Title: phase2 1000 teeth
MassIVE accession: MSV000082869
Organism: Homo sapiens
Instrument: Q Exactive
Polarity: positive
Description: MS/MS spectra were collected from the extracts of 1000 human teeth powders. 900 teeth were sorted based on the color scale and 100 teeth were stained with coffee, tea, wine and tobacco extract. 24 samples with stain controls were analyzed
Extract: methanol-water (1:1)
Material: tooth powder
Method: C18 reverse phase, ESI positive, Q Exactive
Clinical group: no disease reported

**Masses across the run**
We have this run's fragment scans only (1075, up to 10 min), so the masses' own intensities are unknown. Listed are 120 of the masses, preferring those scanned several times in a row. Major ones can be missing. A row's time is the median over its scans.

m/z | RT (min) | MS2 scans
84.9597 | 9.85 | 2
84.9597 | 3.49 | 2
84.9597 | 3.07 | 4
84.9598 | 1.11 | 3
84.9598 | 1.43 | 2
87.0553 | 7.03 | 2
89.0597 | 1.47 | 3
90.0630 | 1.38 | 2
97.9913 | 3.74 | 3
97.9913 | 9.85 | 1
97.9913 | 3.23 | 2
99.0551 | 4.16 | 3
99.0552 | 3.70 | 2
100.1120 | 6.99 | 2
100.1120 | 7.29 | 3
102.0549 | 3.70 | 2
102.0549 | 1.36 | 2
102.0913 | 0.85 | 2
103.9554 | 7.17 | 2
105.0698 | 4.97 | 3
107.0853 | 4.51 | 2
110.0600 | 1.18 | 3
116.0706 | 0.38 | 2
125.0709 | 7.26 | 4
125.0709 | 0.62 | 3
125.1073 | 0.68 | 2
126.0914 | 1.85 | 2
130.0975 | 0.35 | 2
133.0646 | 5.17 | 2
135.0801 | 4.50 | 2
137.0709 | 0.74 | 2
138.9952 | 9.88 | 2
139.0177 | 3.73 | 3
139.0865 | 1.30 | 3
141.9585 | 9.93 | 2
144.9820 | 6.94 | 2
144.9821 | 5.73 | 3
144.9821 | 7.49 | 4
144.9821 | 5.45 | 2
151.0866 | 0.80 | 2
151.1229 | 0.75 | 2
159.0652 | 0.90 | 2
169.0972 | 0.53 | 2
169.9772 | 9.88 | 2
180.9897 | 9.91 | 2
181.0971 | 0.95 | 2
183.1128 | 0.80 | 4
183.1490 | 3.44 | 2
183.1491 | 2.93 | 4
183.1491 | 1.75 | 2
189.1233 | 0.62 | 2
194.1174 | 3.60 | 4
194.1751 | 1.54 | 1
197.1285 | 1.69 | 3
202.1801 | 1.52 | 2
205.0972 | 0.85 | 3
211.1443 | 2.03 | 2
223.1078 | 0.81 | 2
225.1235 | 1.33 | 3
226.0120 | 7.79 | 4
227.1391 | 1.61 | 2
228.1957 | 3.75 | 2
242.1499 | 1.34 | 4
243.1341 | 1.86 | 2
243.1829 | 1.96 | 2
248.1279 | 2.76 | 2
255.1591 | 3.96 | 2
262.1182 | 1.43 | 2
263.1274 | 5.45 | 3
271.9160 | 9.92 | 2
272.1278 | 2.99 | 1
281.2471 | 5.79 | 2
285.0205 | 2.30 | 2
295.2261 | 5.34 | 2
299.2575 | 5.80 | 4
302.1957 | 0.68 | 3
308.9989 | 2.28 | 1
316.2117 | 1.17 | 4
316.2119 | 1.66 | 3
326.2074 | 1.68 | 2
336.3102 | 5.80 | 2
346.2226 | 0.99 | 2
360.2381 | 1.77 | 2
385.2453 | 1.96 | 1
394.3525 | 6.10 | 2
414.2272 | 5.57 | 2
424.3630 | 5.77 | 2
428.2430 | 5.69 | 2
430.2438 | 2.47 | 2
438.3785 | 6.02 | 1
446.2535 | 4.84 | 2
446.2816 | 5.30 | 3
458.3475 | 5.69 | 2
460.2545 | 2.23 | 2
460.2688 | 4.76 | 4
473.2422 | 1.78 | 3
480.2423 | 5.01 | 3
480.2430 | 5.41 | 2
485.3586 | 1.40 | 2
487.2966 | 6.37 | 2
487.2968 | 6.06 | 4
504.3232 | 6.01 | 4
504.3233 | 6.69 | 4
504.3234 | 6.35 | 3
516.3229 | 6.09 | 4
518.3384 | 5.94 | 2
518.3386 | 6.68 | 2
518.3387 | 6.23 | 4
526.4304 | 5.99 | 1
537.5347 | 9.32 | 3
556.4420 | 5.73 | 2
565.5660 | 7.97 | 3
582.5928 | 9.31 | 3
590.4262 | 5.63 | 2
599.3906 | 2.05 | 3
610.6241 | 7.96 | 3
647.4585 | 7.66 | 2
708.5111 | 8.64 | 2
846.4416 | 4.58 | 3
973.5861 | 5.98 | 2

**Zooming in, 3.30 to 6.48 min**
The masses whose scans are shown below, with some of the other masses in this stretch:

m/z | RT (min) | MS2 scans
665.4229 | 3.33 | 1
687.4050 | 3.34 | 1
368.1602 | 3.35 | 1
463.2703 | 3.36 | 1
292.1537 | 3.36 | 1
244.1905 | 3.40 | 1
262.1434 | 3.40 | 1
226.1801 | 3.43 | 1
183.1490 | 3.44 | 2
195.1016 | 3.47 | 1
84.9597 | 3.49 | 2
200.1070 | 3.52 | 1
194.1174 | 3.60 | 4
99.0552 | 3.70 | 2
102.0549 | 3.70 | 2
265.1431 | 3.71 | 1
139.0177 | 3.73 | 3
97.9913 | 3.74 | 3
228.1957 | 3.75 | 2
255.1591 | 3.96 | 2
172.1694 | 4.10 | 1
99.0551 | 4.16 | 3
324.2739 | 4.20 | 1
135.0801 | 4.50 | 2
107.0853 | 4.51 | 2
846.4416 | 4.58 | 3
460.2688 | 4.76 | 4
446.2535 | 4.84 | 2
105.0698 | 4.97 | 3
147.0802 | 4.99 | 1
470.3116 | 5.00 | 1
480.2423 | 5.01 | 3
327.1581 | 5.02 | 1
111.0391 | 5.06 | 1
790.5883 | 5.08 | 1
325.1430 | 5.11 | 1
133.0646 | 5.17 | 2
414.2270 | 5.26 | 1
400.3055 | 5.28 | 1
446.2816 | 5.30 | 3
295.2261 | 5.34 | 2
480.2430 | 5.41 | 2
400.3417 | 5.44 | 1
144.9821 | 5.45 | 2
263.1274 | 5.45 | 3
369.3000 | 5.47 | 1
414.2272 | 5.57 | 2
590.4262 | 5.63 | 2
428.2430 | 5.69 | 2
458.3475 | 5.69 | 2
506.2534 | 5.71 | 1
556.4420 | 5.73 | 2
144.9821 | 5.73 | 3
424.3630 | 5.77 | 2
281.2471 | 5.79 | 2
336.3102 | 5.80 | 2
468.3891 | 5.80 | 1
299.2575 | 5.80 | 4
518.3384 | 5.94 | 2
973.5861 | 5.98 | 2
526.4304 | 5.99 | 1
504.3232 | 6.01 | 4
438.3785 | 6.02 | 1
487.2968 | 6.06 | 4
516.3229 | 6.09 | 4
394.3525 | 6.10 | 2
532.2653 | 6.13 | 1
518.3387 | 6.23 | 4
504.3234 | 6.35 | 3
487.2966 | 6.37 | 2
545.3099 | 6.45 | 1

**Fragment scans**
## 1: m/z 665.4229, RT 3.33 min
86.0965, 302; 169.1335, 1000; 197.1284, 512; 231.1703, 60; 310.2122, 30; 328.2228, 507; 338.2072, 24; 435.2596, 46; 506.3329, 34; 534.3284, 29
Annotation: C33H57N6O8+; most likely C33H56N6O8 as [M+H]+. No structure assigned. Estimated probability 0.98. Likely class: Polypeptides.
Annotated peaks: 435.2596 = C22H35N4O5+; 328.2228 = C16H30N3O4+; 231.1703 = C11H23N2O3+; 197.1284 = C10H17N2O2+; 169.1335 = C9H17N2O+; 86.0965 = C5H12N+

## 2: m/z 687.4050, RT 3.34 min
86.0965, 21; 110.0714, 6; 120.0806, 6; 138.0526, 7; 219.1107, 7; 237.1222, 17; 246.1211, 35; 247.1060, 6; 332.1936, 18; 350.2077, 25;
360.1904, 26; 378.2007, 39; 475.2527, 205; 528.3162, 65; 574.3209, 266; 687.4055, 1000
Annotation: Comes out with scan 1, and together they fit one molecule, C33H56N6O8, as [M+H]+ there and [M+Na]+ here. So this ion is probably C33H56N6NaO8+.
Annotated peaks: 687.4055 = C33H56N6NaO8+ (precursor); 574.3209 = C27H45N5NaO7+; 246.1211 = C11H17N3NaO2+; 86.0965 = C5H12N+

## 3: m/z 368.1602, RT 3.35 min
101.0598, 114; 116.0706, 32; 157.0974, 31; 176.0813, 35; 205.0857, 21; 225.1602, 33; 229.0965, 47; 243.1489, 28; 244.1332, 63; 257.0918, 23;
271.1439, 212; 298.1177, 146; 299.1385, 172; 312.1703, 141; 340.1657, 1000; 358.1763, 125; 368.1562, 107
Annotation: Ion formula probably C20H22N3O4+. Estimated probability 0.58.
Annotated peaks: 340.1657 = C19H22N3O3+ loss of CO; 312.1703 = C18H22N3O2+ loss of C2O2; 299.1385 = C17H19N2O3+ loss of C3H3NO; 298.1177 = C16H16N3O3+ loss of C4H6O; 271.1439 = C16H19N2O2+ loss of C4H3NO2; 244.1332 = C15H18NO2+; 229.0965 = C13H13N2O2+; 101.0598 = C5H9O2+

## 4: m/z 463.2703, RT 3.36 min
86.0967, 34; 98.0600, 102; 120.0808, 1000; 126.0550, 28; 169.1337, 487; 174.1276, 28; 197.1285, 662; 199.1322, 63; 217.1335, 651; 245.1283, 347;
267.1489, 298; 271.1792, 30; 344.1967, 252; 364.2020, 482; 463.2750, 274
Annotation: Ion formula C27H35N4O3+; adduct and structure open. Estimated probability 0.98.
Annotated peaks: 463.2750 = C27H35N4O3+ (precursor); 364.2020 = C22H26N3O2+ loss of C5H9NO; 344.1967 = C19H26N3O3+; 267.1489 = C17H19N2O+; 245.1283 = C14H17N2O2+; 217.1335 = C13H17N2O+; 197.1285 = C10H17N2O2+; 169.1337 = C9H17N2O+; 120.0808 = C8H10N+; 98.0600 = C5H8NO+
Candidates for C27H34N4O3 [M+H]+, with the chance of each: CC(C)C(N)C(=O)N1CCCC1C(=O)NC(Cc1ccccc1)C(=O)N1CCc2ccccc21 (in silico) 0.15; none of these 0.85

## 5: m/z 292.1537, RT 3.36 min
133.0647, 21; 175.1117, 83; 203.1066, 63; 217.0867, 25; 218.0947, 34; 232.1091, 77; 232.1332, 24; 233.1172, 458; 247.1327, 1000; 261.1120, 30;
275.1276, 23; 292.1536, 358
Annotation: Ion formula C16H22NO4+; adduct and structure open. Estimated probability 0.98.
Annotated peaks: 292.1536 = C16H22NO4+ (precursor); 247.1327 = C15H19O3+ loss of CH3NO; 233.1172 = C14H17O3+ loss of C2H5NO; 203.1066 = C13H15O2+ loss of C3H7NO2; 175.1117 = C12H15O+

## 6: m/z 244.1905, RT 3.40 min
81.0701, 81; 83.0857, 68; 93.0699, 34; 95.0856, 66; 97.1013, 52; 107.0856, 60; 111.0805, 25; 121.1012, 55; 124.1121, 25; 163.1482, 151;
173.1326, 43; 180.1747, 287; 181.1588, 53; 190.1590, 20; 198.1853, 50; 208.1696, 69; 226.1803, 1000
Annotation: C13H26NO3+; most likely C13H25NO3 as [M+H]+. No structure assigned. Estimated probability 0.99.
Annotated peaks: 226.1803 = C13H24NO2+ loss of H2O; 208.1696 = C13H22NO+ loss of 2 H2O; 198.1853 = C12H24NO+ loss of CH2O2; 181.1588 = C12H21O+ loss of CH5NO2; 180.1747 = C12H22N+ loss of CH2O2 + H2O; 173.1326 = C13H17+; 163.1482 = C12H19+; 121.1012 = C9H13+; 107.0856 = C8H11+; 97.1013 = C7H13+; 95.0856 = C7H11+; 83.0857 = C6H11+; 81.0701 = C6H9+
Candidates for C13H25NO3 [M+H]+, with the chance of each: 13-amino-13-oxotridecanoic acid, NC(=O)CCCCCCCCCCCC(=O)O (in silico) 0.21; none of these 0.79

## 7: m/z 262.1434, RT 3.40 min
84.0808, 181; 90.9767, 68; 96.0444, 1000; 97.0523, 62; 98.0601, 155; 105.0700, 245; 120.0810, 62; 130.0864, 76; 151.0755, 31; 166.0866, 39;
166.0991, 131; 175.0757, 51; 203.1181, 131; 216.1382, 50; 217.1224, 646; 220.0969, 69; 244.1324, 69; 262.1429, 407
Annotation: C15H20NO3+; most likely C15H19NO3 as [M+H]+. No structure assigned. Estimated probability 0.93. Likely class: Carboxylic acids and derivatives.
Annotated peaks: 262.1429 = C15H20NO3+ (precursor); 244.1324 = C15H18NO2+ loss of H2O; 220.0969 = C12H14NO3+ loss of C3H6; 217.1224 = C14H17O2+ loss of CH3NO; 216.1382 = C14H18NO+ loss of CH2O2; 175.0757 = C11H11O2+ loss of C4H9NO; 166.0991 = C10H14O2+•; 130.0864 = C6H12NO2+; 120.0810 = C8H10N+; 105.0700 = C8H9+; 98.0601 = C5H8NO+; 96.0444 = C5H6NO+; 84.0808 = C5H10N+
Candidates for C15H19NO3 [M+H]+, with the chance of each: 1-(3-phenylpropanoylamino)cyclopentane-1-carboxylic acid, O=C(CCc1ccccc1)NC1(C(=O)O)CCCC1 0.44; 2-(3-phenylpropanoylamino)hex-5-enoic acid, C=CCCC(NC(=O)CCc1ccccc1)C(=O)O 0.06; none of these 0.50

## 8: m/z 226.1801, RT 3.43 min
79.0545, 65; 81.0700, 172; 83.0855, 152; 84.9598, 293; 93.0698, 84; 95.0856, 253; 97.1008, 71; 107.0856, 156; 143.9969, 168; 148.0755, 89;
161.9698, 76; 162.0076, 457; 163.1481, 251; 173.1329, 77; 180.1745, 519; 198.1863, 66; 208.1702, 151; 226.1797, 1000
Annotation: Elutes with scan 6, and the two masses fit one molecule, C13H25NO3, as [M+H]+ there and [M+H-H2O]+ here. The ion is then C13H24NO2+.
Annotated peaks: 226.1797 = C13H24NO2+ (precursor); 208.1702 = C13H22NO+ loss of H2O; 180.1745 = C12H22N+ loss of CH2O2; 173.1329 = C13H17+ loss of 2 H2O + NH3; 163.1481 = C12H19+ loss of CH5NO2; 107.0856 = C8H11+; 97.1008 = C7H13+; 95.0856 = C7H11+; 93.0698 = C7H9+; 83.0855 = C6H11+; 81.0700 = C6H9+; 79.0545 = C6H7+

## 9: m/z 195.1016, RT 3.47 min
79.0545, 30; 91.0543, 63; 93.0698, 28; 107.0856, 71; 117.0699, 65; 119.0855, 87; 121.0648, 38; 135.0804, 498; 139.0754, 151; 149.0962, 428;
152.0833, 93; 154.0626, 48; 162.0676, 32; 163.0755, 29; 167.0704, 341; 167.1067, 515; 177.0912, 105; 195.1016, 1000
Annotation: C11H15O3+; most likely C11H14O3 as [M+H]+. No structure assigned. Estimated probability 0.85.
Annotated peaks: 195.1016 = C11H15O3+ (precursor); 177.0912 = C11H13O2+ loss of H2O; 167.1067 = C10H15O2+ loss of CO; 167.0704 = C9H11O3+ loss of C2H4; 163.0755 = C10H11O2+ loss of CH4O; 152.0833 = C9H12O2+•; 149.0962 = C10H13O+ loss of CH2O2; 139.0754 = C8H11O2+ loss of C3H4O; 135.0804 = C9H11O+ loss of C2H4O2; 121.0648 = C8H9O+ loss of C3H6O2; 119.0855 = C9H11+ loss of C2H4O3; 117.0699 = C9H9+ loss of C2H6O3; 107.0856 = C8H11+ loss of C3H4O3; 93.0698 = C7H9+; 91.0543 = C7H7+; 79.0545 = C6H7+

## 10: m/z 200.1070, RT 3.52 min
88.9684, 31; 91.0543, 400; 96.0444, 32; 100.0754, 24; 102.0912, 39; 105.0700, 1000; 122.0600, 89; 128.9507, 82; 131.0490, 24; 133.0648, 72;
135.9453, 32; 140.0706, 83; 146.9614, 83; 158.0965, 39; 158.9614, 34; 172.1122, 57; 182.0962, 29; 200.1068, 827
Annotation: Ion formula C13H14NO+; adduct and structure open. Estimated probability 1.00.
Annotated peaks: 200.1068 = C13H14NO+ (precursor); 172.1122 = C12H14N+ loss of CO; 133.0648 = C9H9O+ loss of C4H5N; 122.0600 = C7H8NO+ loss of C6H6; 105.0700 = C8H9+ loss of C5H5NO; 91.0543 = C7H7+

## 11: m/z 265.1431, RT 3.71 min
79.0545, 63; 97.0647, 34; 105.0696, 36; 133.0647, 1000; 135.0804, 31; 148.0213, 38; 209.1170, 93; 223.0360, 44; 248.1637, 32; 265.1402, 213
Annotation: Ion formula C15H21O4+; adduct and structure open. Estimated probability 1.00.
Annotated peaks: 209.1170 = C12H17O3+ loss of C3H4O; 133.0647 = C9H9O+; 79.0545 = C6H7+

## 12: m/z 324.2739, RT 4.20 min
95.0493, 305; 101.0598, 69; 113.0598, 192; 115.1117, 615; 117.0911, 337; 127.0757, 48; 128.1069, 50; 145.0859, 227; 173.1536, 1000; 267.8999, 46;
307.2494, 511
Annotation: C16H38NO5+; most likely C16H34O5 as [M+NH4]+. No structure assigned. Estimated probability 0.95.
Annotated peaks: 307.2494 = C16H35O5+ loss of NH3; 173.1536 = C10H21O2+; 145.0859 = C7H13O3+; 127.0757 = C7H11O2+; 117.0911 = C6H13O2+; 115.1117 = C7H15O+; 113.0598 = C6H9O2+; 101.0598 = C5H9O2+; 95.0493 = C6H7O+
Candidates for C16H34O5 [M+NH4]+, with the chance of each: CCCCOCC(C)OCC(C)OCC(C)OCC(C)O 0.45; 3-[3-[3-(3-butoxypropoxy)propoxy]propoxy]propan-1-ol, CCCCOCCCOCCCOCCCOCCCO 0.16; 2-[2-[2-(2-butoxypropoxy)propoxy]propoxy]propan-1-ol, CCCCOC(C)COC(C)COC(C)COC(C)CO 0.04; none of these 0.35

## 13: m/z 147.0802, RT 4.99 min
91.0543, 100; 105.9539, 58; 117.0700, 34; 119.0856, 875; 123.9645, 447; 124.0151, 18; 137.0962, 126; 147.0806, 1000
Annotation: Ion formula C10H11O+; adduct and structure open. Estimated probability 1.00. Likely class: Benzene and substituted derivatives.
Annotated peaks: 147.0806 = C10H11O+ (precursor); 119.0856 = C9H11+ loss of CO; 91.0543 = C7H7+ loss of C3H4O

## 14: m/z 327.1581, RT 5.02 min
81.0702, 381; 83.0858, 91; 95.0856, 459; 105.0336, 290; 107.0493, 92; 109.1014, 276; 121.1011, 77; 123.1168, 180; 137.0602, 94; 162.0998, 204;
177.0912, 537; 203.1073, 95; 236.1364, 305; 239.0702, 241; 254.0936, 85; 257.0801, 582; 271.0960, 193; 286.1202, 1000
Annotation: C20H23O4+; most likely C20H22O4 as [M+H]+. No structure assigned. This scan alone may not settle the call. Estimated probability 0.75.
Annotated peaks: 286.1202 = C17H18O4+•; 271.0960 = C16H15O4+ loss of C4H8; 257.0801 = C15H13O4+ loss of C5H10; 239.0702 = C15H11O3+ loss of C5H12O; 203.1073 = C13H15O2+; 177.0912 = C11H13O2+; 137.0602 = C8H9O2+; 123.1168 = C9H15+; 121.1011 = C9H13+; 109.1014 = C8H13+; 107.0493 = C7H7O+; 105.0336 = C7H5O+; 95.0856 = C7H11+; 83.0858 = C6H11+; 81.0702 = C6H9+
Candidates for C20H22O4 [M+H]+, with the chance of each: Dehydrodieugenol, C=CCc1cc(OC)c(O)c(-c2cc(CC=C)cc(OC)c2O)c1 0.20; C=CCc1cc(-c2cccc(OC)c2O)c(O)c(OC)c1CC=C 0.05; none of these 0.75

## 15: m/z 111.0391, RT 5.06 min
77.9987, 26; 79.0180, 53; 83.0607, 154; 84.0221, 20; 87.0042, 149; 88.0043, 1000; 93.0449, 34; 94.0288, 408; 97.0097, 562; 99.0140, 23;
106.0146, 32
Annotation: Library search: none. No confident formula.

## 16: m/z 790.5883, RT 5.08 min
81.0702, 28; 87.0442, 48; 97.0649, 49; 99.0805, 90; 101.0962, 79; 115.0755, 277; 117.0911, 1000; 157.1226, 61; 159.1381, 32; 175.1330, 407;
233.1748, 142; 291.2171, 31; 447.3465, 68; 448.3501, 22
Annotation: Likely CC(O)COC(C)COC(C)COC(C)COC(C)COC(C)COC(C)COC(C)COC(C)COC(C)COC(C)COC(C)COC(C)CO (C39H80O14, [M+NH4]+). Estimated probability 0.76. Likely class: Organooxygen compounds.
Annotated peaks: 233.1748 = C12H25O4+; 175.1330 = C9H19O3+; 157.1226 = C9H17O2+; 117.0911 = C6H13O2+; 115.0755 = C6H11O2+; 101.0962 = C6H13O+; 99.0805 = C6H11O+; 97.0649 = C6H9O+; 87.0442 = C4H7O2+
Candidates for C39H80O14 [M+NH4]+, with the chance of each: CC(O)COC(C)COC(C)COC(C)COC(C)COC(C)COC(C)COC(C)COC(C)COC(C)COC(C)COC(C)COC(C)CO 0.76; none of these 0.24

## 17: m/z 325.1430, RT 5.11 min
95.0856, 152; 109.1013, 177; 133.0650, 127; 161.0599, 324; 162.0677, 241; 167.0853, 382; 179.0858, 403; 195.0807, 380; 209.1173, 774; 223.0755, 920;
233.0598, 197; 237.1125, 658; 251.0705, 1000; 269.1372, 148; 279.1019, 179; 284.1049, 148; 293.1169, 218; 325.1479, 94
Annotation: Ion formula C20H21O4+; adduct and structure open. Estimated probability 0.94.
Annotated peaks: 293.1169 = C19H17O3+ loss of CH4O; 284.1049 = C17H16O4+•; 279.1019 = C18H15O3+ loss of C2H6O; 251.0705 = C16H11O3+ loss of C4H10O; 237.1125 = C13H17O4+ loss of C7H4; 223.0755 = C15H11O2+; 209.1173 = C12H17O3+; 195.0807 = C14H11O+; 179.0858 = C14H11+; 167.0853 = C13H11+; 162.0677 = C10H10O2+•; 161.0599 = C10H9O2+; 133.0650 = C9H9O+; 109.1013 = C8H13+; 95.0856 = C7H11+

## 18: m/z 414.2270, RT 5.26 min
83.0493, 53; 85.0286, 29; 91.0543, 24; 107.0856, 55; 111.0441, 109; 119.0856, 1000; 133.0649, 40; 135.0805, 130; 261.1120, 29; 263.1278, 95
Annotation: Ion formula C24H32NO5+; adduct and structure open. Estimated probability 0.96.
Annotated peaks: 263.1278 = C15H19O4+; 135.0805 = C9H11O+; 133.0649 = C9H9O+; 119.0856 = C9H11+; 111.0441 = C6H7O2+; 107.0856 = C8H11+; 83.0493 = C5H7O+

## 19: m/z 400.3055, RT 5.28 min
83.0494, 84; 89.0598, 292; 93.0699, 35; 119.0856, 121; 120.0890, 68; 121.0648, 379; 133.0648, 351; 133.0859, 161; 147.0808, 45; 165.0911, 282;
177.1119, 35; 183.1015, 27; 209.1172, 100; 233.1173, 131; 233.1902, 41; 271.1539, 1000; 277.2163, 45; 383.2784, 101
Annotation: Ion formula C22H42NO5+; adduct and structure open. Estimated probability 1.00. Likely class: Benzene and substituted derivatives.
Annotated peaks: 383.2784 = C22H39O5+ loss of NH3; 271.1539 = C14H23O5+; 209.1172 = C12H17O3+; 165.0911 = C10H13O2+; 147.0808 = C10H11O+; 133.0648 = C9H9O+; 121.0648 = C8H9O+; 119.0856 = C9H11+; 83.0494 = C5H7O+

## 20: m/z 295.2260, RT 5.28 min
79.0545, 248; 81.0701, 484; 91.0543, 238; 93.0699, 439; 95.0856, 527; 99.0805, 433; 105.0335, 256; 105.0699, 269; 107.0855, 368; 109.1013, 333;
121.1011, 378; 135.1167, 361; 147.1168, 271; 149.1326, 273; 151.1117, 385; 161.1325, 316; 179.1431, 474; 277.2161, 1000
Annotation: C18H31O3+; most likely C18H30O3 as [M+H]+. No structure assigned. Estimated probability 0.99.
Annotated peaks: 277.2161 = C18H29O2+ loss of H2O; 179.1431 = C12H19O+; 161.1325 = C12H17+; 151.1117 = C10H15O+; 149.1326 = C11H17+; 147.1168 = C11H15+; 135.1167 = C10H15+; 121.1011 = C9H13+; 109.1013 = C8H13+; 107.0855 = C8H11+; 105.0699 = C8H9+; 105.0335 = C7H5O+; 99.0805 = C6H11O+; 95.0856 = C7H11+; 93.0699 = C7H9+; 91.0543 = C7H7+; 81.0701 = C6H9+; 79.0545 = C6H7+

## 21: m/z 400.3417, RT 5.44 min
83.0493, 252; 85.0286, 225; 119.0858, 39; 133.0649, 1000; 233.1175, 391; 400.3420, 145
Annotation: Ion formula C23H46NO4+; adduct and structure open. Estimated probability 1.00.
Annotated peaks: 400.3420 = C23H46NO4+ (precursor); 133.0649 = C9H9O+; 85.0286 = C4H5O2+; 83.0493 = C5H7O+

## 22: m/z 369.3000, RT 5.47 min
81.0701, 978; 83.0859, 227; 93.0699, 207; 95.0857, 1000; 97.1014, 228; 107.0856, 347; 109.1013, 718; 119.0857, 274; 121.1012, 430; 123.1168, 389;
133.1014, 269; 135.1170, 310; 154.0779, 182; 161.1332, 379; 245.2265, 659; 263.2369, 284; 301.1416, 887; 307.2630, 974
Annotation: C22H41O4+; most likely C22H40O4 as [M+H]+. No structure assigned. Estimated probability 0.95. Likely class: Fatty Acyls.
Annotated peaks: 307.2630 = C20H35O2+ loss of C2H6O2; 263.2369 = C18H31O+; 161.1332 = C12H17+; 135.1170 = C10H15+; 133.1014 = C10H13+; 123.1168 = C9H15+; 121.1012 = C9H13+; 119.0857 = C9H11+; 109.1013 = C8H13+; 107.0856 = C8H11+; 97.1014 = C7H13+; 95.0857 = C7H11+; 93.0699 = C7H9+; 83.0859 = C6H11+; 81.0701 = C6H9+
Candidates, with the chance of each: 2-(2-hydroxyethoxy)ethyl (9Z,12Z)-octadeca-9,12-dienoate, CCCCCC=CCC=CCCCCCCCC(=O)OCCOCCO as [M+H]+ 0.44; 2-(2-hydroxyethoxy)ethyl (Z,12R)-12-hydroxyoctadec-9-enoate, CCCCCCC(O)CC=CCCCCCCCC(=O)OCCOCCO as [M+H-H2O]+ 0.03; none of these 0.53

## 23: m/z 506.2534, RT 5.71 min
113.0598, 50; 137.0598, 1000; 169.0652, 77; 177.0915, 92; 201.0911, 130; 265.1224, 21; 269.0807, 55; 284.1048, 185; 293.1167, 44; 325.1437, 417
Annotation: C30H36NO6+; most likely C30H32O6 as [M+NH4]+. No structure assigned. Estimated probability 0.97.
Annotated peaks: 325.1437 = C20H21O4+; 293.1167 = C19H17O3+; 284.1048 = C17H16O4+•; 269.0807 = C16H13O4+; 201.0911 = C13H13O2+; 177.0915 = C11H13O2+; 169.0652 = C12H9O+; 137.0598 = C8H9O2+; 113.0598 = C6H9O2+
Candidates for C30H32O6 [M+NH4]+, with the chance of each: C=CCc1ccc(OCC2c3cc(CC=C)cc(OC)c3OC2c2ccc(O)c(OC)c2)c(OC)c1 0.15; none of these 0.85

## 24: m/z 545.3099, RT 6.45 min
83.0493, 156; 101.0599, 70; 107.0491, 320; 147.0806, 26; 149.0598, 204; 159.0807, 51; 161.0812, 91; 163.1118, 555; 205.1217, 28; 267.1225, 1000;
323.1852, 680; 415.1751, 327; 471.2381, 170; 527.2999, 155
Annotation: Ion formula C31H45O8+; adduct and structure open. Estimated probability 1.00. Likely class: Benzene and substituted derivatives.
Annotated peaks: 527.2999 = C31H43O7+ loss of H2O; 471.2381 = C27H35O7+ loss of C4H10O; 415.1751 = C23H27O7+; 323.1852 = C18H27O5+; 267.1225 = C14H19O5+; 163.1118 = C11H15O+; 161.0812 = C7H13O4+; 159.0807 = C11H11O+; 149.0598 = C9H9O2+; 107.0491 = C7H7O+; 101.0599 = C5H9O2+; 83.0493 = C5H7O+

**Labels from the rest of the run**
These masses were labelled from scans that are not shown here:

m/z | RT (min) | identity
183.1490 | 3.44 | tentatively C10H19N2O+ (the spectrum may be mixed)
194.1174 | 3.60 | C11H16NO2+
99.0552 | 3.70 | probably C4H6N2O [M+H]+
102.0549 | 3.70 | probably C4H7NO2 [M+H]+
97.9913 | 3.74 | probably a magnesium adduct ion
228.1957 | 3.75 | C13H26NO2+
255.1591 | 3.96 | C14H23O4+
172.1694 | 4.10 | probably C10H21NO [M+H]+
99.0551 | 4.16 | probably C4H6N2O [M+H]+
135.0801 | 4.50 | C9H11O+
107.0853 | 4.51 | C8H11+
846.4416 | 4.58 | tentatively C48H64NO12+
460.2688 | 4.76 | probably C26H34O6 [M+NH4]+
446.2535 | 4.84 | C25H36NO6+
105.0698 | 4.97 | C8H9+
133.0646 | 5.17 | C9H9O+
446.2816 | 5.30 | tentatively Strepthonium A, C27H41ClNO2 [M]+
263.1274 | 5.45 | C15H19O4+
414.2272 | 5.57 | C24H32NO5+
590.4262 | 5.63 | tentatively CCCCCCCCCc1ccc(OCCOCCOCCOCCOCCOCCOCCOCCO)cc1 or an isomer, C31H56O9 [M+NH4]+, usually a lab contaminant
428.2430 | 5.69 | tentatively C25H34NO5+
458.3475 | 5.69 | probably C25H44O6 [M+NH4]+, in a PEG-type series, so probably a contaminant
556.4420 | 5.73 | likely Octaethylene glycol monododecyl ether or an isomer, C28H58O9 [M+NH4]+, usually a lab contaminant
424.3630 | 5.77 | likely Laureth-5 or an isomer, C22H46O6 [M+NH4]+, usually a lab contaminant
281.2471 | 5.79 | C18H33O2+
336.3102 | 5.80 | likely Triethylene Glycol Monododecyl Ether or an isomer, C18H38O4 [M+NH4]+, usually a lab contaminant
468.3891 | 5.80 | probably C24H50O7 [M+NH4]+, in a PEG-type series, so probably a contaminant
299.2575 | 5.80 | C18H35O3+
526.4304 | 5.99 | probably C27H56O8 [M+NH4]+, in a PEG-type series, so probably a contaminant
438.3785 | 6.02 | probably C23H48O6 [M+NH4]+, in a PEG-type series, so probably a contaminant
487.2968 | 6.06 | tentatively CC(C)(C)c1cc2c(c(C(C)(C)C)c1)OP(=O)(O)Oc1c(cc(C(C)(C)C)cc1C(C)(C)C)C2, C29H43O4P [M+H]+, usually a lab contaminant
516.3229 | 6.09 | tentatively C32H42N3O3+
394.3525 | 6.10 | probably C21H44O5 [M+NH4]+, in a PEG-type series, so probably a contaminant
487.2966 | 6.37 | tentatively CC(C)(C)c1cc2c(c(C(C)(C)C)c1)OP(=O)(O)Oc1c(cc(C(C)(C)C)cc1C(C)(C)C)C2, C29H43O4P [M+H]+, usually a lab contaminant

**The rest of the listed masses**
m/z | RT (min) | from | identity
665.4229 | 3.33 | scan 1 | probably C33H56N6O8 [M+H]+
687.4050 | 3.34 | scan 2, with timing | probably [M+Na]+ of the molecule that gives 665.4229 (C33H56N6O8)
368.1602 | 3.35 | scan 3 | tentatively C20H22N3O4+
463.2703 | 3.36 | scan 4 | C27H35N4O3+
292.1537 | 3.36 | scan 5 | C16H22NO4+
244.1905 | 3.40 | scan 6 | probably C13H25NO3 [M+H]+
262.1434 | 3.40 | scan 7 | probably C15H19NO3 [M+H]+
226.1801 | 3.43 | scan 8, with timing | probably [M+H-H2O]+ of the molecule that gives 244.1905 (C13H25NO3)
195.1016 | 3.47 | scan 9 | probably C11H14O3 [M+H]+
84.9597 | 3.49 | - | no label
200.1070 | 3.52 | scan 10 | C13H14NO+
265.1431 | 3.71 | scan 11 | C15H21O4+
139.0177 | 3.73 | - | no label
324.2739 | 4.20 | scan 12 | probably C16H34O5 [M+NH4]+
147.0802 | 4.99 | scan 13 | C10H11O+
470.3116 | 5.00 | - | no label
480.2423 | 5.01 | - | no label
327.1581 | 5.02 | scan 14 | probably C20H22O4 [M+H]+
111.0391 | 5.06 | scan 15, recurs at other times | no label (perhaps background, or a peak's tail)
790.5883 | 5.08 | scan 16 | likely CC(O)COC(C)COC(C)COC(C)COC(C)COC(C)COC(C)COC(C)COC(C)COC(C)COC(C)COC(C)COC(C)CO, C39H80O14 [M+NH4]+, usually a lab contaminant
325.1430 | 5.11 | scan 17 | C20H21O4+
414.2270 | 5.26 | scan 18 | C24H32NO5+
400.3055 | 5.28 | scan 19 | C22H42NO5+, in a PEG-type series, so probably a contaminant
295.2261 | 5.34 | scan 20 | probably C18H30O3 [M+H]+
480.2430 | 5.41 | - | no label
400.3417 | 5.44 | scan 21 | C23H46NO4+
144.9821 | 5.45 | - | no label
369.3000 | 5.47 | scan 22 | probably C22H40O4 [M+H]+
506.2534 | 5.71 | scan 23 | probably C30H32O6 [M+NH4]+
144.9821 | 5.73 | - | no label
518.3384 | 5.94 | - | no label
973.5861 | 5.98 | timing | probably [2M+H]+ of the molecule that gives 487.2968 (C29H43O4P), usually a lab contaminant
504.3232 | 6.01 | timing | probably [M+NH4]+ of the molecule that gives 487.2968 (C29H43O4P), usually a lab contaminant
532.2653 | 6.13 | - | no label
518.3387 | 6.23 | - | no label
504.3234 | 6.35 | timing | probably [M+NH4]+ of the molecule that gives 487.2966 (C29H43O4P), usually a lab contaminant
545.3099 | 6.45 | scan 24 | C31H45O8+

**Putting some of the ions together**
- At 3.33 min, 2 masses probably come from one molecule, C33H56N6O8: 665.4229 [M+H]+ and 687.4050 [M+Na]+.
- At 3.40 min, 2 masses probably come from one molecule, C13H25NO3: 244.1905 [M+H]+ and 226.1801 [M+H-H2O]+.
- At 6.06 min, 3 masses probably come from one molecule, tentatively CC(C)(C)c1cc2c(c(C(C)(C)C)c1)OP(=O)(O)Oc1c(cc(C(C)(C)C)cc1C(C)(C)C)C2 (C29H43O4P), usually a lab contaminant: 487.2968 [M+H]+, 504.3232 [M+NH4]+ and 973.5861 [2M+H]+.
- At 6.37 min, 2 masses probably come from one molecule, tentatively CC(C)(C)c1cc2c(c(C(C)(C)C)c1)OP(=O)(O)Oc1c(cc(C(C)(C)C)cc1C(C)(C)C)C2 (C29H43O4P), usually a lab contaminant: 487.2966 [M+H]+ and 504.3234 [M+NH4]+.